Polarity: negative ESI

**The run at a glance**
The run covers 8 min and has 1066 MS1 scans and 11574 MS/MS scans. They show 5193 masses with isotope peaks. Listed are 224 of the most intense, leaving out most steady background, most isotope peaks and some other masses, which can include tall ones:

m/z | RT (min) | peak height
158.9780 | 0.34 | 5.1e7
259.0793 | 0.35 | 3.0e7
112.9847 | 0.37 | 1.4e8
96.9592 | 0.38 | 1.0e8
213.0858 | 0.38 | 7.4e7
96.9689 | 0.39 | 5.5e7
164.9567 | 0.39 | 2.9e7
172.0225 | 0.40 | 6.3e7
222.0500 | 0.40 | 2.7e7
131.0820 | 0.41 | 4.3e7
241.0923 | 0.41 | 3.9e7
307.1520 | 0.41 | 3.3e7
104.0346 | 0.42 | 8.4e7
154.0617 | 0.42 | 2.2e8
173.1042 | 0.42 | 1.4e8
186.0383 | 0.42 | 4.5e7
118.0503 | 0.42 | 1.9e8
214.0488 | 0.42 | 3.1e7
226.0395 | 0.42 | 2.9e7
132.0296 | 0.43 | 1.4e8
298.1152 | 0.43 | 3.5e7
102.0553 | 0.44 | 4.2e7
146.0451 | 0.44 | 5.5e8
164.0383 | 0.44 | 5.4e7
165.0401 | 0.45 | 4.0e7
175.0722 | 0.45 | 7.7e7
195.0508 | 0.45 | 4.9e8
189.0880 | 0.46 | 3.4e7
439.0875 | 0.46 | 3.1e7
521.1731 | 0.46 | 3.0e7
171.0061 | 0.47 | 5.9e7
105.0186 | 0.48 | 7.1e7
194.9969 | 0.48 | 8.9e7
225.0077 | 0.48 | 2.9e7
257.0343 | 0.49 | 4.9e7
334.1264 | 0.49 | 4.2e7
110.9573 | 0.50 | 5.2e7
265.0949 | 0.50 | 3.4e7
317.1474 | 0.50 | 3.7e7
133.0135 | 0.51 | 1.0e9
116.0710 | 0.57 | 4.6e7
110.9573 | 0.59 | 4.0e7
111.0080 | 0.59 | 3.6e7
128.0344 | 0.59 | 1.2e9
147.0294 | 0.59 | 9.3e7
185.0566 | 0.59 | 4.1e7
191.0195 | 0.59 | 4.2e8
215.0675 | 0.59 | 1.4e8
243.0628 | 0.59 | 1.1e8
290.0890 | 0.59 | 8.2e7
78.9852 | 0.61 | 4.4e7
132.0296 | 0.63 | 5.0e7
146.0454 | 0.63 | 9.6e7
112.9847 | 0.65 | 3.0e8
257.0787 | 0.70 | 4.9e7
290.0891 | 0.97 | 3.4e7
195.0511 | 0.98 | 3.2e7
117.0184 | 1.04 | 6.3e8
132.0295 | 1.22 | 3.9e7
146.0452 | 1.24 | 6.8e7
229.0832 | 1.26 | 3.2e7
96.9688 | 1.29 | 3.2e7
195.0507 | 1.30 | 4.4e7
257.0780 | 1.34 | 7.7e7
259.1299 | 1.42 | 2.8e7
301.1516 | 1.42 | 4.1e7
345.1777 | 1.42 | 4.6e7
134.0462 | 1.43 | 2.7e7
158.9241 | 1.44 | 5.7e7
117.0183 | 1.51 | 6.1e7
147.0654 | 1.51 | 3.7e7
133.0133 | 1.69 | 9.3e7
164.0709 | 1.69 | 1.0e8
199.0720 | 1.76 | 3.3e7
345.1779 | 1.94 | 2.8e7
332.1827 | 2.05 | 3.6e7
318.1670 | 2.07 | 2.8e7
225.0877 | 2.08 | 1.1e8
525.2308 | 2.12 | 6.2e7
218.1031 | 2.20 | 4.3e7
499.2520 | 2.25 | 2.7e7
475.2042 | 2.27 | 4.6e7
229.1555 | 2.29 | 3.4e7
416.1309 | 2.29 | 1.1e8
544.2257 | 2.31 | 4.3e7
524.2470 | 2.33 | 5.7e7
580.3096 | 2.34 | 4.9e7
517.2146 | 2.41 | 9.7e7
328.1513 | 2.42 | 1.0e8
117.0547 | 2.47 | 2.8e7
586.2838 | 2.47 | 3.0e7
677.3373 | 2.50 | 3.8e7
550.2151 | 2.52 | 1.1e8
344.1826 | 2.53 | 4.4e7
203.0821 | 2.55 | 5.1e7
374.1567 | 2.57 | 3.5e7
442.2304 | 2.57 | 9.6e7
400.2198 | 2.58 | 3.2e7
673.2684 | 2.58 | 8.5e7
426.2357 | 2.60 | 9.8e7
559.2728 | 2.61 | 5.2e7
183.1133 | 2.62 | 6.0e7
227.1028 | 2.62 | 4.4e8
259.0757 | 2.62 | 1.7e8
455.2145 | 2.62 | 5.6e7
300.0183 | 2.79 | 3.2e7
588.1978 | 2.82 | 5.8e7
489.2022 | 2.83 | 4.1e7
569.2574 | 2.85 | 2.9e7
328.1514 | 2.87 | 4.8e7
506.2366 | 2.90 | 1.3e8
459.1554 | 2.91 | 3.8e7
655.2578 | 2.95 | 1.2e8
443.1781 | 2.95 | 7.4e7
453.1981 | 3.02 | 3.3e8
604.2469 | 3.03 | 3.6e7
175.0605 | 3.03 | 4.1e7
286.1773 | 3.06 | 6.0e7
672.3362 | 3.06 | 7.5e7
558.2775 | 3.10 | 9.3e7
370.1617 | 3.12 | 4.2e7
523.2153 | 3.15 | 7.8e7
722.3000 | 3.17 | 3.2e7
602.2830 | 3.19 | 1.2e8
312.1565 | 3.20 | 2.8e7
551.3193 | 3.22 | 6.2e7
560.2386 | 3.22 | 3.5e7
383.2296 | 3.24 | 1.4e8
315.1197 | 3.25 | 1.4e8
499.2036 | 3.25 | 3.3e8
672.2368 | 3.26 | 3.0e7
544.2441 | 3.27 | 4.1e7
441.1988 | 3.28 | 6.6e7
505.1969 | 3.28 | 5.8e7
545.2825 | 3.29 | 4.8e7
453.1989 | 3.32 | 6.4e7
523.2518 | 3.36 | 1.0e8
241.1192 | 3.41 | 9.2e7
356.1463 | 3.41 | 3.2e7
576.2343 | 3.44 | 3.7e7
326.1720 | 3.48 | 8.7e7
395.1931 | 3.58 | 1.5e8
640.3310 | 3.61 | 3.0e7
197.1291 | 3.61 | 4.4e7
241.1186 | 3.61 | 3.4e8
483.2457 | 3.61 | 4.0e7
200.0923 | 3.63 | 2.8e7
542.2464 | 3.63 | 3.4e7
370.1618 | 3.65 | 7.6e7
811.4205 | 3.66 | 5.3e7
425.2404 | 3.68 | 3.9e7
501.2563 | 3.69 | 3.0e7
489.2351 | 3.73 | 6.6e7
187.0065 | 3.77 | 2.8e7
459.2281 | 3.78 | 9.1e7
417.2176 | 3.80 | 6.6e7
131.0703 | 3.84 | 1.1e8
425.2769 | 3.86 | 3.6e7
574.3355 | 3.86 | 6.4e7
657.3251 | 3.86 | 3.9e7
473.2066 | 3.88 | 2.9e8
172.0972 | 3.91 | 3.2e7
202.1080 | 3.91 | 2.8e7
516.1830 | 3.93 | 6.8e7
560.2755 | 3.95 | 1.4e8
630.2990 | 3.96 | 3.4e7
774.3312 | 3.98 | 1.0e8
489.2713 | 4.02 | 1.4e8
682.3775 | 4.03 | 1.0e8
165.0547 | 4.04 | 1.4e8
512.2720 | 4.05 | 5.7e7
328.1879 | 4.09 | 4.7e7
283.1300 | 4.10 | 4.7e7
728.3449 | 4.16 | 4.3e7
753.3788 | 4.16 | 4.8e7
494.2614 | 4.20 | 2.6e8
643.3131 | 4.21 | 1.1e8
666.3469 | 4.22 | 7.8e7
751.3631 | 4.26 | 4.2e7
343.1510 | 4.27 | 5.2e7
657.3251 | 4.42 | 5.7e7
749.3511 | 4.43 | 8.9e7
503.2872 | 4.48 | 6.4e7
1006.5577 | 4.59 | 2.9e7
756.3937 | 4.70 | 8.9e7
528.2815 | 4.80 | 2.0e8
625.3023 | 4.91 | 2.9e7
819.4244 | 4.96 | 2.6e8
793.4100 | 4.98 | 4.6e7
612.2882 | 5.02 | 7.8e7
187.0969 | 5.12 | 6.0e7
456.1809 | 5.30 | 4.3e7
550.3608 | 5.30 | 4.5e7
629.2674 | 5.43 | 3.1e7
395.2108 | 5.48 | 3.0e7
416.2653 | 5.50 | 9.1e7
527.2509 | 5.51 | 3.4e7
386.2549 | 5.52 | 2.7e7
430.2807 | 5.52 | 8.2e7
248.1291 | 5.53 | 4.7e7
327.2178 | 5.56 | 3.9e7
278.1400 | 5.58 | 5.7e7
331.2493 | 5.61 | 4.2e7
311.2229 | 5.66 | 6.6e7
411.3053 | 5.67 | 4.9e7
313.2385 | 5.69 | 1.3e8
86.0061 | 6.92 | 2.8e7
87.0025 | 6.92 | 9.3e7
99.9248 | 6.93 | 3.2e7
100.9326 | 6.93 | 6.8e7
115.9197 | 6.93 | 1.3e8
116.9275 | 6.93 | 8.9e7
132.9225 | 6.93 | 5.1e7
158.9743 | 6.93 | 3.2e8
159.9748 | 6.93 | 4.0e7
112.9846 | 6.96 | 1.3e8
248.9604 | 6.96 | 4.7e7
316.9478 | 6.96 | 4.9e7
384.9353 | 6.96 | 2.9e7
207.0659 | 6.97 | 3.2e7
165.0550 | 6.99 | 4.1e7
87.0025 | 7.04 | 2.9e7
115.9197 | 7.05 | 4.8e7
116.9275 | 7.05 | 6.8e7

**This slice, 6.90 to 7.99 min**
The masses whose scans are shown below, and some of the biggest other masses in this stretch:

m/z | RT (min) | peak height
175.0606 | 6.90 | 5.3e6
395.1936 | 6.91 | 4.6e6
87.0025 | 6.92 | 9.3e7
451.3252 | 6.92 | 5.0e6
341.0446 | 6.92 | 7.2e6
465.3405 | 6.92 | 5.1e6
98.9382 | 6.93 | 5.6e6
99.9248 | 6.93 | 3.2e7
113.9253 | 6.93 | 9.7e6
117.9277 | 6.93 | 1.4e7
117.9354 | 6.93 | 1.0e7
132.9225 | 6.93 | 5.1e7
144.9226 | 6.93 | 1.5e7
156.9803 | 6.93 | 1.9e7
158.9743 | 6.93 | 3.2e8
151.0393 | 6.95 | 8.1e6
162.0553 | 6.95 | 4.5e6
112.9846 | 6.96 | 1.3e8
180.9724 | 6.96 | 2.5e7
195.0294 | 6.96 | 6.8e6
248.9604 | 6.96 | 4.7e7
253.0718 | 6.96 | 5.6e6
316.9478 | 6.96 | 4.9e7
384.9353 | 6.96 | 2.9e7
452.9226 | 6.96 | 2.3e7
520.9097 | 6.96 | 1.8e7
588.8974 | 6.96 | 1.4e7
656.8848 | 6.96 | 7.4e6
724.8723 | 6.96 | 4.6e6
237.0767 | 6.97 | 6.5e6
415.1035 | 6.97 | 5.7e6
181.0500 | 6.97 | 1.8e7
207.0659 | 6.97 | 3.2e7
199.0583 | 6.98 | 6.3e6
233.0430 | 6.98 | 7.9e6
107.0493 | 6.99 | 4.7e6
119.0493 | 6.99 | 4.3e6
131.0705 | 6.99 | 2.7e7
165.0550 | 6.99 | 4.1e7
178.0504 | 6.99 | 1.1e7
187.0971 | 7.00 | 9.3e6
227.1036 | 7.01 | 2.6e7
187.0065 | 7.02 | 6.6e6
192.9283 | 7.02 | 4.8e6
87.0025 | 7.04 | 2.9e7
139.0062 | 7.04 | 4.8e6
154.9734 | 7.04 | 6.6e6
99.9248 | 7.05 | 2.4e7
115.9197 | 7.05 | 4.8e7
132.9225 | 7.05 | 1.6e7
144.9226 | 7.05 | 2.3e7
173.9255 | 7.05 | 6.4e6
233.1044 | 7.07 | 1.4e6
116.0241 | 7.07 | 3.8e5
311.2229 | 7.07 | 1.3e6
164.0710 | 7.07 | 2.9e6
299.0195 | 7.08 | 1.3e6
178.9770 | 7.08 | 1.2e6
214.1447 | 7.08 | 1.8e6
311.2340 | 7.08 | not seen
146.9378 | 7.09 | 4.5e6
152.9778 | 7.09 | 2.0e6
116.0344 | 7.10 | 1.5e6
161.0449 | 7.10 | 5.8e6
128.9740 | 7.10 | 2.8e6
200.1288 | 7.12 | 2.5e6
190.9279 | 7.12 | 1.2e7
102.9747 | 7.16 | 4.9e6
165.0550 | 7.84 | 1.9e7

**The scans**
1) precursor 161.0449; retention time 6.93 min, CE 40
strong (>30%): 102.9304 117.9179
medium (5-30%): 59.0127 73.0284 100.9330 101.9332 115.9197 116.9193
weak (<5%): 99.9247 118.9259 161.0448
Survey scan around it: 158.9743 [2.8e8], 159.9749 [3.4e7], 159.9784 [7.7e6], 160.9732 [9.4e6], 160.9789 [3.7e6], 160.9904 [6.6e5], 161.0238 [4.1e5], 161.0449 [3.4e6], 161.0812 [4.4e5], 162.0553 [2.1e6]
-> Best ion formula, uncertain: C6H9O5-. Much of the strong signal is not assigned to this ion. The spectrum may be mixed.

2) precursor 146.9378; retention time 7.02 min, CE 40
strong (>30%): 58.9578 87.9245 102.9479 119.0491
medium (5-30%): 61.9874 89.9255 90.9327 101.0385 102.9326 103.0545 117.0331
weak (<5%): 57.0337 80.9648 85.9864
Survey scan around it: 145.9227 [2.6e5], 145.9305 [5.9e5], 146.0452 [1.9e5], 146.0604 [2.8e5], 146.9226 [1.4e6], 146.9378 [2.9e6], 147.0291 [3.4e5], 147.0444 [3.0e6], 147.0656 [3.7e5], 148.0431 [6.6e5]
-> Likely inorganic or metal-containing ion. (p = 0.80) The spectrum may be mixed.

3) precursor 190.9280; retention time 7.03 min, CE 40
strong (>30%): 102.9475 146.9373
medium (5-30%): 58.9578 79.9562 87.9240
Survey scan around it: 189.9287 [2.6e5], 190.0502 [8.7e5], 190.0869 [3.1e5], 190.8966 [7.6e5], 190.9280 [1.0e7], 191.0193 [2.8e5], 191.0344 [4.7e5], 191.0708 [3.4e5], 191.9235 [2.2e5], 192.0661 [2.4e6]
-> Likely inorganic or metal-containing ion. (p = 0.80)

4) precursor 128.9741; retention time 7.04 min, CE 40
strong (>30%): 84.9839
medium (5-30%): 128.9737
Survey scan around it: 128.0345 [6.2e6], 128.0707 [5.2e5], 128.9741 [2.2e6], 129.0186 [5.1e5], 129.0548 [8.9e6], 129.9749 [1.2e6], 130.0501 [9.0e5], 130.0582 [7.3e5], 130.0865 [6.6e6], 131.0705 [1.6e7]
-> Mass differences fit CO2 to 84.9839. The spectrum may be mixed.

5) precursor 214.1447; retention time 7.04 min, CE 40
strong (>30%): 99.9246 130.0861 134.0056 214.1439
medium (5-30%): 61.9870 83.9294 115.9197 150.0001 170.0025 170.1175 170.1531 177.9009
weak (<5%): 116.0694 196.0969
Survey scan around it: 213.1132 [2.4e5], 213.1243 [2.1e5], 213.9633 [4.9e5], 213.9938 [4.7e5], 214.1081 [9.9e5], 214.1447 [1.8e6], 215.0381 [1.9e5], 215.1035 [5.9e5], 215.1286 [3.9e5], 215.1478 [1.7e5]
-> Likely formula C11H21NO3 ([M-H]-, ion C11H20NO3-). (p = 0.92). Likely class: Carboxylic acids and derivatives.
Assigned peaks:
116.0694 C5H10NO2- loss of C6H10O
130.0861 C6H12NO2- loss of C5H8O
170.1175 C9H16NO2- loss of C2H4O
170.1531 C10H20NO- loss of CO2
214.1439 C11H20NO3- (precursor)
Ranked candidates for C11H21NO3 [M-H]-:
4-methyl-2-(pentanoylamino)pentanoic acid, CCCCC(=O)NC(CC(C)C)C(=O)O (in silico), p=0.07
Val-C6:0, CCCCCC(=O)NC(C(=O)O)C(C)C, p=0.04
not listed, p=0.89

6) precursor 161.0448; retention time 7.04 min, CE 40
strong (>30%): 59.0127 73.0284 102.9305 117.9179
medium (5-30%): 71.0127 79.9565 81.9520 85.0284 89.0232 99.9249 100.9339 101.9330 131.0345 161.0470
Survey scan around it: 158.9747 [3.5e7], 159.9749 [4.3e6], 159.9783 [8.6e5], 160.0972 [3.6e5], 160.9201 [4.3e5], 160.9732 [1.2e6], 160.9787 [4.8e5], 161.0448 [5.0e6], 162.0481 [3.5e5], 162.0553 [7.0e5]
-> Best ion formula, uncertain: C6H9O5-. (p = 0.84).
Assigned peaks:
59.0127 C2H3O2- loss of C4H6O3
71.0127 C3H3O2- loss of C3H6O3
73.0284 C3H5O2- loss of C3H4O3
85.0284 C4H5O2- loss of C2H4O3
89.0232 C3H5O3- loss of C3H4O2
131.0345 C5H7O4- loss of CH2O

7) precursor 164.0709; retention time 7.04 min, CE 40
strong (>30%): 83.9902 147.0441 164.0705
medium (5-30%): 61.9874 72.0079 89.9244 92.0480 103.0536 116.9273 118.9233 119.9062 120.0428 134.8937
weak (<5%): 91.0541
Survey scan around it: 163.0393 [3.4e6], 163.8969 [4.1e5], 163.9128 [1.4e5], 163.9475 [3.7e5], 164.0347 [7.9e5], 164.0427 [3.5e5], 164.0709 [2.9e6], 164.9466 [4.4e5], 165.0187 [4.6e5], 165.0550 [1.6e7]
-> Likely Phenylalanine, NC(Cc1ccccc1)C(=O)O (C9H11NO2, [M-H]-). (p = 0.86). Likely class: Carboxylic acids and derivatives. This scan alone may not settle the call.
Assigned peaks:
72.0079 C2H2NO2- loss of C7H8
91.0541 C7H7- (piece *Cc1ccccc1)
103.0536 C8H7- loss of CH3NO2
147.0441 C9H7O2- loss of NH3
164.0705 C9H10NO2- (precursor)
Ranked candidates for C9H11NO2 [M-H]-:
Phenylalanine, NC(Cc1ccccc1)C(=O)O, p=0.86
not listed, p=0.14

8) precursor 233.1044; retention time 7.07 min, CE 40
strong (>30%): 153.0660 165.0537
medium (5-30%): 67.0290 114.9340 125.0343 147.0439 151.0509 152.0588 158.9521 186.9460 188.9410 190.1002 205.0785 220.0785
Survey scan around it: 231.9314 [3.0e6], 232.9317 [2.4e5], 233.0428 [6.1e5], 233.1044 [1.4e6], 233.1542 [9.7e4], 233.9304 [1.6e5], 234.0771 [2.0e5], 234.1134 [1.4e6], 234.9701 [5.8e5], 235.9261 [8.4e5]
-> Candidate ion formulas, none certain: C11H13N4O2- 0.95. Under C11H13N4O2-: fragments: 153.0660 C7H9N2O2-, 151.0509 C7H7N2O2-, 147.0439 C9H7O2-, 125.0343 C5H5N2O2-, 67.0290 C3H3N2-. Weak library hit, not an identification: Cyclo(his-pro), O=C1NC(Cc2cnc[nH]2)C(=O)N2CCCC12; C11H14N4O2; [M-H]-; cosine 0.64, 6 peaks.

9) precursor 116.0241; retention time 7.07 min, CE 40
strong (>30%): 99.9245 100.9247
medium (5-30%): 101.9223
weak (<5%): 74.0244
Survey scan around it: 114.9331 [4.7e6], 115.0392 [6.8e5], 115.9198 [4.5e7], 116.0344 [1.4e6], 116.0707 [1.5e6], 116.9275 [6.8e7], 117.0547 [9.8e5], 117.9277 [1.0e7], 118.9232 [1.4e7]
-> Likely inorganic or metal-containing ion. (p = 0.65) The spectrum may be mixed.

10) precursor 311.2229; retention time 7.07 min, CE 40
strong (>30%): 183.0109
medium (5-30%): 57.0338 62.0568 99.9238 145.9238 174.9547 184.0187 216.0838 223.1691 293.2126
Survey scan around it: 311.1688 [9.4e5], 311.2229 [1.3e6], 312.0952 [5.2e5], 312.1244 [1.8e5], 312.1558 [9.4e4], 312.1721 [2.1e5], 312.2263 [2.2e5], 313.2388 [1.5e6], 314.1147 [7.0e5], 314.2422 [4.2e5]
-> Composition C18H31O4-; not identified further. This scan alone may not settle the call.

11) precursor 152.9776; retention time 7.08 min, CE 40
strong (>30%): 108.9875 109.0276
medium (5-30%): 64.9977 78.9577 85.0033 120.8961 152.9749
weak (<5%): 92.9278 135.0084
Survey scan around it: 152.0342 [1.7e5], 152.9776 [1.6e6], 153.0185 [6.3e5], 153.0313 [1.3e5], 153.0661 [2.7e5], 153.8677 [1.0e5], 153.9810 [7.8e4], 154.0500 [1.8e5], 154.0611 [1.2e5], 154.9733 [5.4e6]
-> Likely inorganic or metal-containing ion. (p = 0.80)

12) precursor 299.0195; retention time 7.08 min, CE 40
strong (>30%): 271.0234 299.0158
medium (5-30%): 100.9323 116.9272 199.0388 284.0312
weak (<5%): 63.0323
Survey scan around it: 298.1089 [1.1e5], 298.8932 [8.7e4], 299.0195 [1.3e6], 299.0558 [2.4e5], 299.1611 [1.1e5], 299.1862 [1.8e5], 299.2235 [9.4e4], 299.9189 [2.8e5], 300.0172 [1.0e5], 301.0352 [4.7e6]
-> Composition C15H7O7-; not identified further. (p = 0.99).
Assigned peaks:
199.0388 C12H7O3- loss of C3O4
299.0158 C15H7O7- (precursor)

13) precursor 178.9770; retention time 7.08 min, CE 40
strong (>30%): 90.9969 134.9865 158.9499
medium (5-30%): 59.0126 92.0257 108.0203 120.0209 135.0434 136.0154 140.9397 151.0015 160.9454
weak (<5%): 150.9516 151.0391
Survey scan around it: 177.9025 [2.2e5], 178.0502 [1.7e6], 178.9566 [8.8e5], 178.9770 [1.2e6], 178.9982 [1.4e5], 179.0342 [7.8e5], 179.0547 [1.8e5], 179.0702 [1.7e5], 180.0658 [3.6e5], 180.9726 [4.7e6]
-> Likely inorganic or metal-containing ion. (p = 0.80) The spectrum may be mixed.

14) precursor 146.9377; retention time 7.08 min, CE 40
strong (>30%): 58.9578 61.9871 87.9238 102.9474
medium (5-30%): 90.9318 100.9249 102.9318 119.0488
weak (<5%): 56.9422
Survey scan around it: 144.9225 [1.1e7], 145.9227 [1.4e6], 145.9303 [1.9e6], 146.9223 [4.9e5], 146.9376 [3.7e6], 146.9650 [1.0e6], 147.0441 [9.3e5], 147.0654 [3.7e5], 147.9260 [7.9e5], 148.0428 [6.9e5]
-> Likely inorganic or metal-containing ion. (p = 0.80)

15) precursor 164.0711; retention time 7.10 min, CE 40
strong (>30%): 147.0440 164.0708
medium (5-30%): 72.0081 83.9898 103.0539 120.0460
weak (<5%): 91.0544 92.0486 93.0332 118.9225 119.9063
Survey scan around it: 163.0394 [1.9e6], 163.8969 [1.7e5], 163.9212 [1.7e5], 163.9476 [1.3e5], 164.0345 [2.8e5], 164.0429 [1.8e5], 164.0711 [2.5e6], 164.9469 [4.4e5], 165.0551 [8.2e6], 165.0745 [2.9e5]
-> Composition C9H10NO2-; not identified further. (p = 1.00). Likely class: Carboxylic acids and derivatives.
Assigned peaks:
72.0081 C2H2NO2- loss of C7H8
91.0544 C7H7- loss of C2H3NO2
103.0539 C8H7- loss of CH3NO2
147.0440 C9H7O2- loss of NH3
164.0708 C9H10NO2- (precursor)

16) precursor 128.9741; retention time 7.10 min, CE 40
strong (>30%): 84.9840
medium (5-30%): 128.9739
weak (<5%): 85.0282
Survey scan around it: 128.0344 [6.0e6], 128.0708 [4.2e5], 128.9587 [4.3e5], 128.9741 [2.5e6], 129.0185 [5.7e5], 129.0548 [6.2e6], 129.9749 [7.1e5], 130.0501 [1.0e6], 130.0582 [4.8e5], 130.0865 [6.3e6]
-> Likely inorganic or metal-containing ion. This scan alone may not settle the call. (p = 0.78) The spectrum may be mixed.

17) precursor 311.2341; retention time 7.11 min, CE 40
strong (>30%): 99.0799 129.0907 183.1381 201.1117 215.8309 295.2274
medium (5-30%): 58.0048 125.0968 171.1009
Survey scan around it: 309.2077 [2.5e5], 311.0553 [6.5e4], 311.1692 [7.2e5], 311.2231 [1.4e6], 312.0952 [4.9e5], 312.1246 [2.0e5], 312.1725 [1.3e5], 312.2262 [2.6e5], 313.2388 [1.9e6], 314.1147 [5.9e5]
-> Best ion formula, uncertain: C17H31N2O3-. (p = 0.51).
Assigned peaks:
99.0799 C6H11O-
125.0968 C8H13O- loss of C9H18N2O2
129.0907 C7H13O2- loss of C10H18N2O
171.1009 C9H15O3- loss of C8H16N2
183.1381 C11H19O2- loss of C6H12N2O

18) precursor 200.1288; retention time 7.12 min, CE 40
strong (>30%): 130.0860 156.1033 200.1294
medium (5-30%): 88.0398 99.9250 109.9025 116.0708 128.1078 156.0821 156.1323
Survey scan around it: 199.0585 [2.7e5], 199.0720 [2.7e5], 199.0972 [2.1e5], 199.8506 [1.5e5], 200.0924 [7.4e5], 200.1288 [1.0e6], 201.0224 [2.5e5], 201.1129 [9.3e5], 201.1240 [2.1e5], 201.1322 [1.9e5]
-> Small ions: 128.1078 C7H14NO-, 116.0708 C5H10NO2-, 88.0398 C3H6NO2-. The spectrum may be mixed.

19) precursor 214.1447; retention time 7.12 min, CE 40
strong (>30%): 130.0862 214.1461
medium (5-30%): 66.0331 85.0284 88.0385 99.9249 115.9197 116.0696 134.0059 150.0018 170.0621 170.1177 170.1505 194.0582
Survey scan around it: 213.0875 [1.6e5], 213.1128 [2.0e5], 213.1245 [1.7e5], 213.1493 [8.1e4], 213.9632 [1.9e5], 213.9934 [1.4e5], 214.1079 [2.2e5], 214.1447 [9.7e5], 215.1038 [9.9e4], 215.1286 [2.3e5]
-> Candidate ion formulas, none certain: C11H20NO3- 0.61. Top candidate: [M-H]- of C11H21NO3. Under C11H20NO3-: assigned product ions: 170.1177 C9H16NO2-, 130.0862 C6H12NO2-, 116.0696 C5H10NO2-, 88.0385 C3H6NO2-, 85.0284 C4H5O2-, 66.0331 C4H4N-.

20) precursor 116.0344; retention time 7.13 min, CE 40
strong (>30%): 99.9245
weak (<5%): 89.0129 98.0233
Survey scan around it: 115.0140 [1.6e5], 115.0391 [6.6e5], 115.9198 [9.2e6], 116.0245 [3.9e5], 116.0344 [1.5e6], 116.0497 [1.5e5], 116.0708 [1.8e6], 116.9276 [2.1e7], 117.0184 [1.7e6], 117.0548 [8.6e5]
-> Likely formula C4H7NO3 ([M-H]-, ion C4H6NO3-). The spectrum may be mixed.

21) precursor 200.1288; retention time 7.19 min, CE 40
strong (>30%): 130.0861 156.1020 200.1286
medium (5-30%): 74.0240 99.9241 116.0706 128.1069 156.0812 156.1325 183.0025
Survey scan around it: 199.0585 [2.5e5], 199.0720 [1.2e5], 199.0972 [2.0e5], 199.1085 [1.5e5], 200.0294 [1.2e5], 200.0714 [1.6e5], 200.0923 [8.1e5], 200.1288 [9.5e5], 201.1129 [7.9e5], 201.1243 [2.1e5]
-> Likely formula C10H19NO3 ([M-H]-, ion C10H18NO3-). (p = 0.98). Likely class: Carboxylic acids and derivatives.
Assigned peaks:
74.0240 C2H4NO2- loss of C8H14O
116.0706 C5H10NO2- loss of C5H8O
128.1069 C7H14NO- loss of C3H4O2
130.0861 C6H12NO2- loss of C4H6O
156.1020 C8H14NO2- loss of C2H4O
200.1286 C10H18NO3- (precursor)
Ranked candidates for C10H19NO3 [M-H]-:
C4:0 N-Acyl Leucine, CCCC(=O)NC(CC(C)C)C(=O)O, p=0.20
N-butyryl-isoleucine, CCCC(=O)NC(C(=O)O)C(C)CC, p=0.04
not listed, p=0.76

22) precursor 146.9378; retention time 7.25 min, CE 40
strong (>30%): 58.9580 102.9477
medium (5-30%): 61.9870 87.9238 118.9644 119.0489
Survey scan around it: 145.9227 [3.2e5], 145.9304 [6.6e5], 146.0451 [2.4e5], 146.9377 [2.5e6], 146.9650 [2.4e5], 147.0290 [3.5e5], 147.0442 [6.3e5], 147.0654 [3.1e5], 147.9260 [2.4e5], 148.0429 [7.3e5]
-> Likely inorganic or metal-containing ion. (p = 0.80)

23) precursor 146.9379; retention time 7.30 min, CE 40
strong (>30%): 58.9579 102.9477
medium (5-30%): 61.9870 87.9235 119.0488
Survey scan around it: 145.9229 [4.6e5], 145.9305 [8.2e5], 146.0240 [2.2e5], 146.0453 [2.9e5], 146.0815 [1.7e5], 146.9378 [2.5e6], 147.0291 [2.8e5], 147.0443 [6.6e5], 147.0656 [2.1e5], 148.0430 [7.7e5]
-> Likely inorganic or metal-containing ion. (p = 0.80)

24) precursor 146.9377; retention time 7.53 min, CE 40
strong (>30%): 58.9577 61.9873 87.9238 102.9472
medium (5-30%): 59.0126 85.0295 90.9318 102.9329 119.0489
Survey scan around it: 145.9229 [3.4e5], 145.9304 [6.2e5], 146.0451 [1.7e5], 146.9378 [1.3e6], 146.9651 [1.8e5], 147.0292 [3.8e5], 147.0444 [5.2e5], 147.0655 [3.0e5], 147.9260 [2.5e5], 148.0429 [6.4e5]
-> Likely inorganic or metal-containing ion. (p = 0.80) The spectrum may be mixed.

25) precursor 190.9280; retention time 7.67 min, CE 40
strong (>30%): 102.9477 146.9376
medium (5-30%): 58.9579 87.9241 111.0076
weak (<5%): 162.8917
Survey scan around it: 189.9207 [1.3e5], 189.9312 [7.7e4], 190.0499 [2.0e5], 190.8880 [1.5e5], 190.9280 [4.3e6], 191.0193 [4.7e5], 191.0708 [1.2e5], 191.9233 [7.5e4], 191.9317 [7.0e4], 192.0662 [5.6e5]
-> Likely inorganic or metal-containing ion. (p = 0.80)

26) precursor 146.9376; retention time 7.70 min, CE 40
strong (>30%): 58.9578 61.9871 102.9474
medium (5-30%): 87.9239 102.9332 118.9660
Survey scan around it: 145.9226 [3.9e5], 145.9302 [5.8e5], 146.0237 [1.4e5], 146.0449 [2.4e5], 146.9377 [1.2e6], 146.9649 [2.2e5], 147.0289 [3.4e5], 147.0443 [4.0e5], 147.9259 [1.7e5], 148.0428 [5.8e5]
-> Likely inorganic or metal-containing ion. (p = 0.80) The spectrum may be mixed.

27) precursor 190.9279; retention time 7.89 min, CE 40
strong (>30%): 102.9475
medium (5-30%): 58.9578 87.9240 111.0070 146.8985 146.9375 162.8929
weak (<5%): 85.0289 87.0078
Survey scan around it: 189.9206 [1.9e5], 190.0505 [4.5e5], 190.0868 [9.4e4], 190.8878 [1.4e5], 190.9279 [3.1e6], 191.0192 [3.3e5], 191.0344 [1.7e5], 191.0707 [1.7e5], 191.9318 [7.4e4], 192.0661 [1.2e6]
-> Likely inorganic or metal-containing ion. (p = 0.80)

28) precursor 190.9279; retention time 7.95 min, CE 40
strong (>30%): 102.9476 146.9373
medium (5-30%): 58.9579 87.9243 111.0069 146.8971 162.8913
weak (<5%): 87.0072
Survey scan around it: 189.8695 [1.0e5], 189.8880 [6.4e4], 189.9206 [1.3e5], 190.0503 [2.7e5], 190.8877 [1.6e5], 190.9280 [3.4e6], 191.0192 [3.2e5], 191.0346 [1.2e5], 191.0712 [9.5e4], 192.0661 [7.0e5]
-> Likely inorganic or metal-containing ion. (p = 0.80)

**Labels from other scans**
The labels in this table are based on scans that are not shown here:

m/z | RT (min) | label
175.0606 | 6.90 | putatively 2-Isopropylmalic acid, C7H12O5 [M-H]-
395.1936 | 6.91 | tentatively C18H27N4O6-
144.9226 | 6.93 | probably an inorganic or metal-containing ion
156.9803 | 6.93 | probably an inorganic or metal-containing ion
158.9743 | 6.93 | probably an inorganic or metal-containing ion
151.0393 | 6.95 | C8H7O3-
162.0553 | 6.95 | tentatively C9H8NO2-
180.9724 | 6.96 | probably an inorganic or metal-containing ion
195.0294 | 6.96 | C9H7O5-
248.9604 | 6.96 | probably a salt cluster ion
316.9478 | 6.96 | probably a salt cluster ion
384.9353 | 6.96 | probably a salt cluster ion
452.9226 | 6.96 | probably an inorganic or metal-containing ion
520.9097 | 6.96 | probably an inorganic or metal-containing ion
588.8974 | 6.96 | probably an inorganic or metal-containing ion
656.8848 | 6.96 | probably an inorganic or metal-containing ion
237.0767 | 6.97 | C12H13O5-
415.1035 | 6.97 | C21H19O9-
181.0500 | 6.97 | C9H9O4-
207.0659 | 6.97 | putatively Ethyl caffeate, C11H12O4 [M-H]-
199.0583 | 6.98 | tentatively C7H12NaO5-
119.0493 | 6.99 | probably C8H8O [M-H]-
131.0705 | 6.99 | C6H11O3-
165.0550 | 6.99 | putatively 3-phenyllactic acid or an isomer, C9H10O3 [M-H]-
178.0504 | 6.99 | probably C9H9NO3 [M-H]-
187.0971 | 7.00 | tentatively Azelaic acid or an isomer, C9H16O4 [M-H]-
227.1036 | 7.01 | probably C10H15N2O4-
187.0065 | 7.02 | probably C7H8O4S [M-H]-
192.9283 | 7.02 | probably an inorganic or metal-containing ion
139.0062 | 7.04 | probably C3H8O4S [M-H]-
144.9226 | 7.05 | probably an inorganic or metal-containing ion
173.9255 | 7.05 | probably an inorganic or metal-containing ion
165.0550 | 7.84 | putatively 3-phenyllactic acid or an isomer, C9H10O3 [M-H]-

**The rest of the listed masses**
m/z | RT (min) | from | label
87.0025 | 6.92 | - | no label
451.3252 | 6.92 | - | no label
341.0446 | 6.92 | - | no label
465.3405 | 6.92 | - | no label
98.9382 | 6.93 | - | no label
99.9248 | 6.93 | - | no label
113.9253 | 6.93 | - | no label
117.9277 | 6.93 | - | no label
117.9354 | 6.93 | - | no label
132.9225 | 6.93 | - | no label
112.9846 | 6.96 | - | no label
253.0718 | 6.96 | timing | probably [M+HCOO]- of the molecule that gives 207.0659 (putatively Ethyl caffeate)
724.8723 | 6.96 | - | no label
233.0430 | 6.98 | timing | probably [M-H+HCOONa]- of the molecule that gives 165.0550 (putatively 3-phenyllactic acid or an isomer)
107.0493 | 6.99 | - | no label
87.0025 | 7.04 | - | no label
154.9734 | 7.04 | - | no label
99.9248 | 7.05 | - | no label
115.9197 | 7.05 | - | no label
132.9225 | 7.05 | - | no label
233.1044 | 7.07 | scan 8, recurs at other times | no label (perhaps background, or a peak's tail)
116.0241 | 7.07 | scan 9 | probably an inorganic or metal-containing ion
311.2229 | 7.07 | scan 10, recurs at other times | probably C18H31O4- (perhaps background, or a peak's tail)
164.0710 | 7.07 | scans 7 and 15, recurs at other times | likely Phenylalanine, C9H11NO2 [M-H]- (perhaps background, or a peak's tail)
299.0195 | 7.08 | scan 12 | C15H7O7-
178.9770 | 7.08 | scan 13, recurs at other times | probably an inorganic or metal-containing ion (perhaps background, or a peak's tail)
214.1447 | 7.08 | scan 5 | probably C11H21NO3 [M-H]-
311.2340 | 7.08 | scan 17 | tentatively C17H31N2O3- (not in the survey scan, so doubtful)
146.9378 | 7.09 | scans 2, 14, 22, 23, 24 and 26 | probably an inorganic or metal-containing ion
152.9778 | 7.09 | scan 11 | probably an inorganic or metal-containing ion
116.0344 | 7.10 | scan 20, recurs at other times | probably C4H7NO3 [M-H]- (the spectrum may be mixed) (perhaps background, or a peak's tail)
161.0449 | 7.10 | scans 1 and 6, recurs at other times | tentatively C6H9O5- (the spectrum may be mixed) (perhaps background, or a peak's tail)
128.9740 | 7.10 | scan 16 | probably an inorganic or metal-containing ion
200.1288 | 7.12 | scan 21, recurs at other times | probably C10H19NO3 [M-H]- (perhaps background, or a peak's tail)
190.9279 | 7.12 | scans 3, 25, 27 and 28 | probably an inorganic or metal-containing ion
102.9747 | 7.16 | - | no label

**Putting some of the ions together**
- At 6.97 min, 2 masses probably come from one molecule, putatively Ethyl caffeate (C11H12O4): 207.0659 [M-H]- and 253.0718 [M+HCOO]-.
- At 6.99 min, 2 masses probably come from one molecule, putatively 3-phenyllactic acid or an isomer (C9H10O3): 165.0550 [M-H]- and 233.0430 [M-H+HCOONa]-.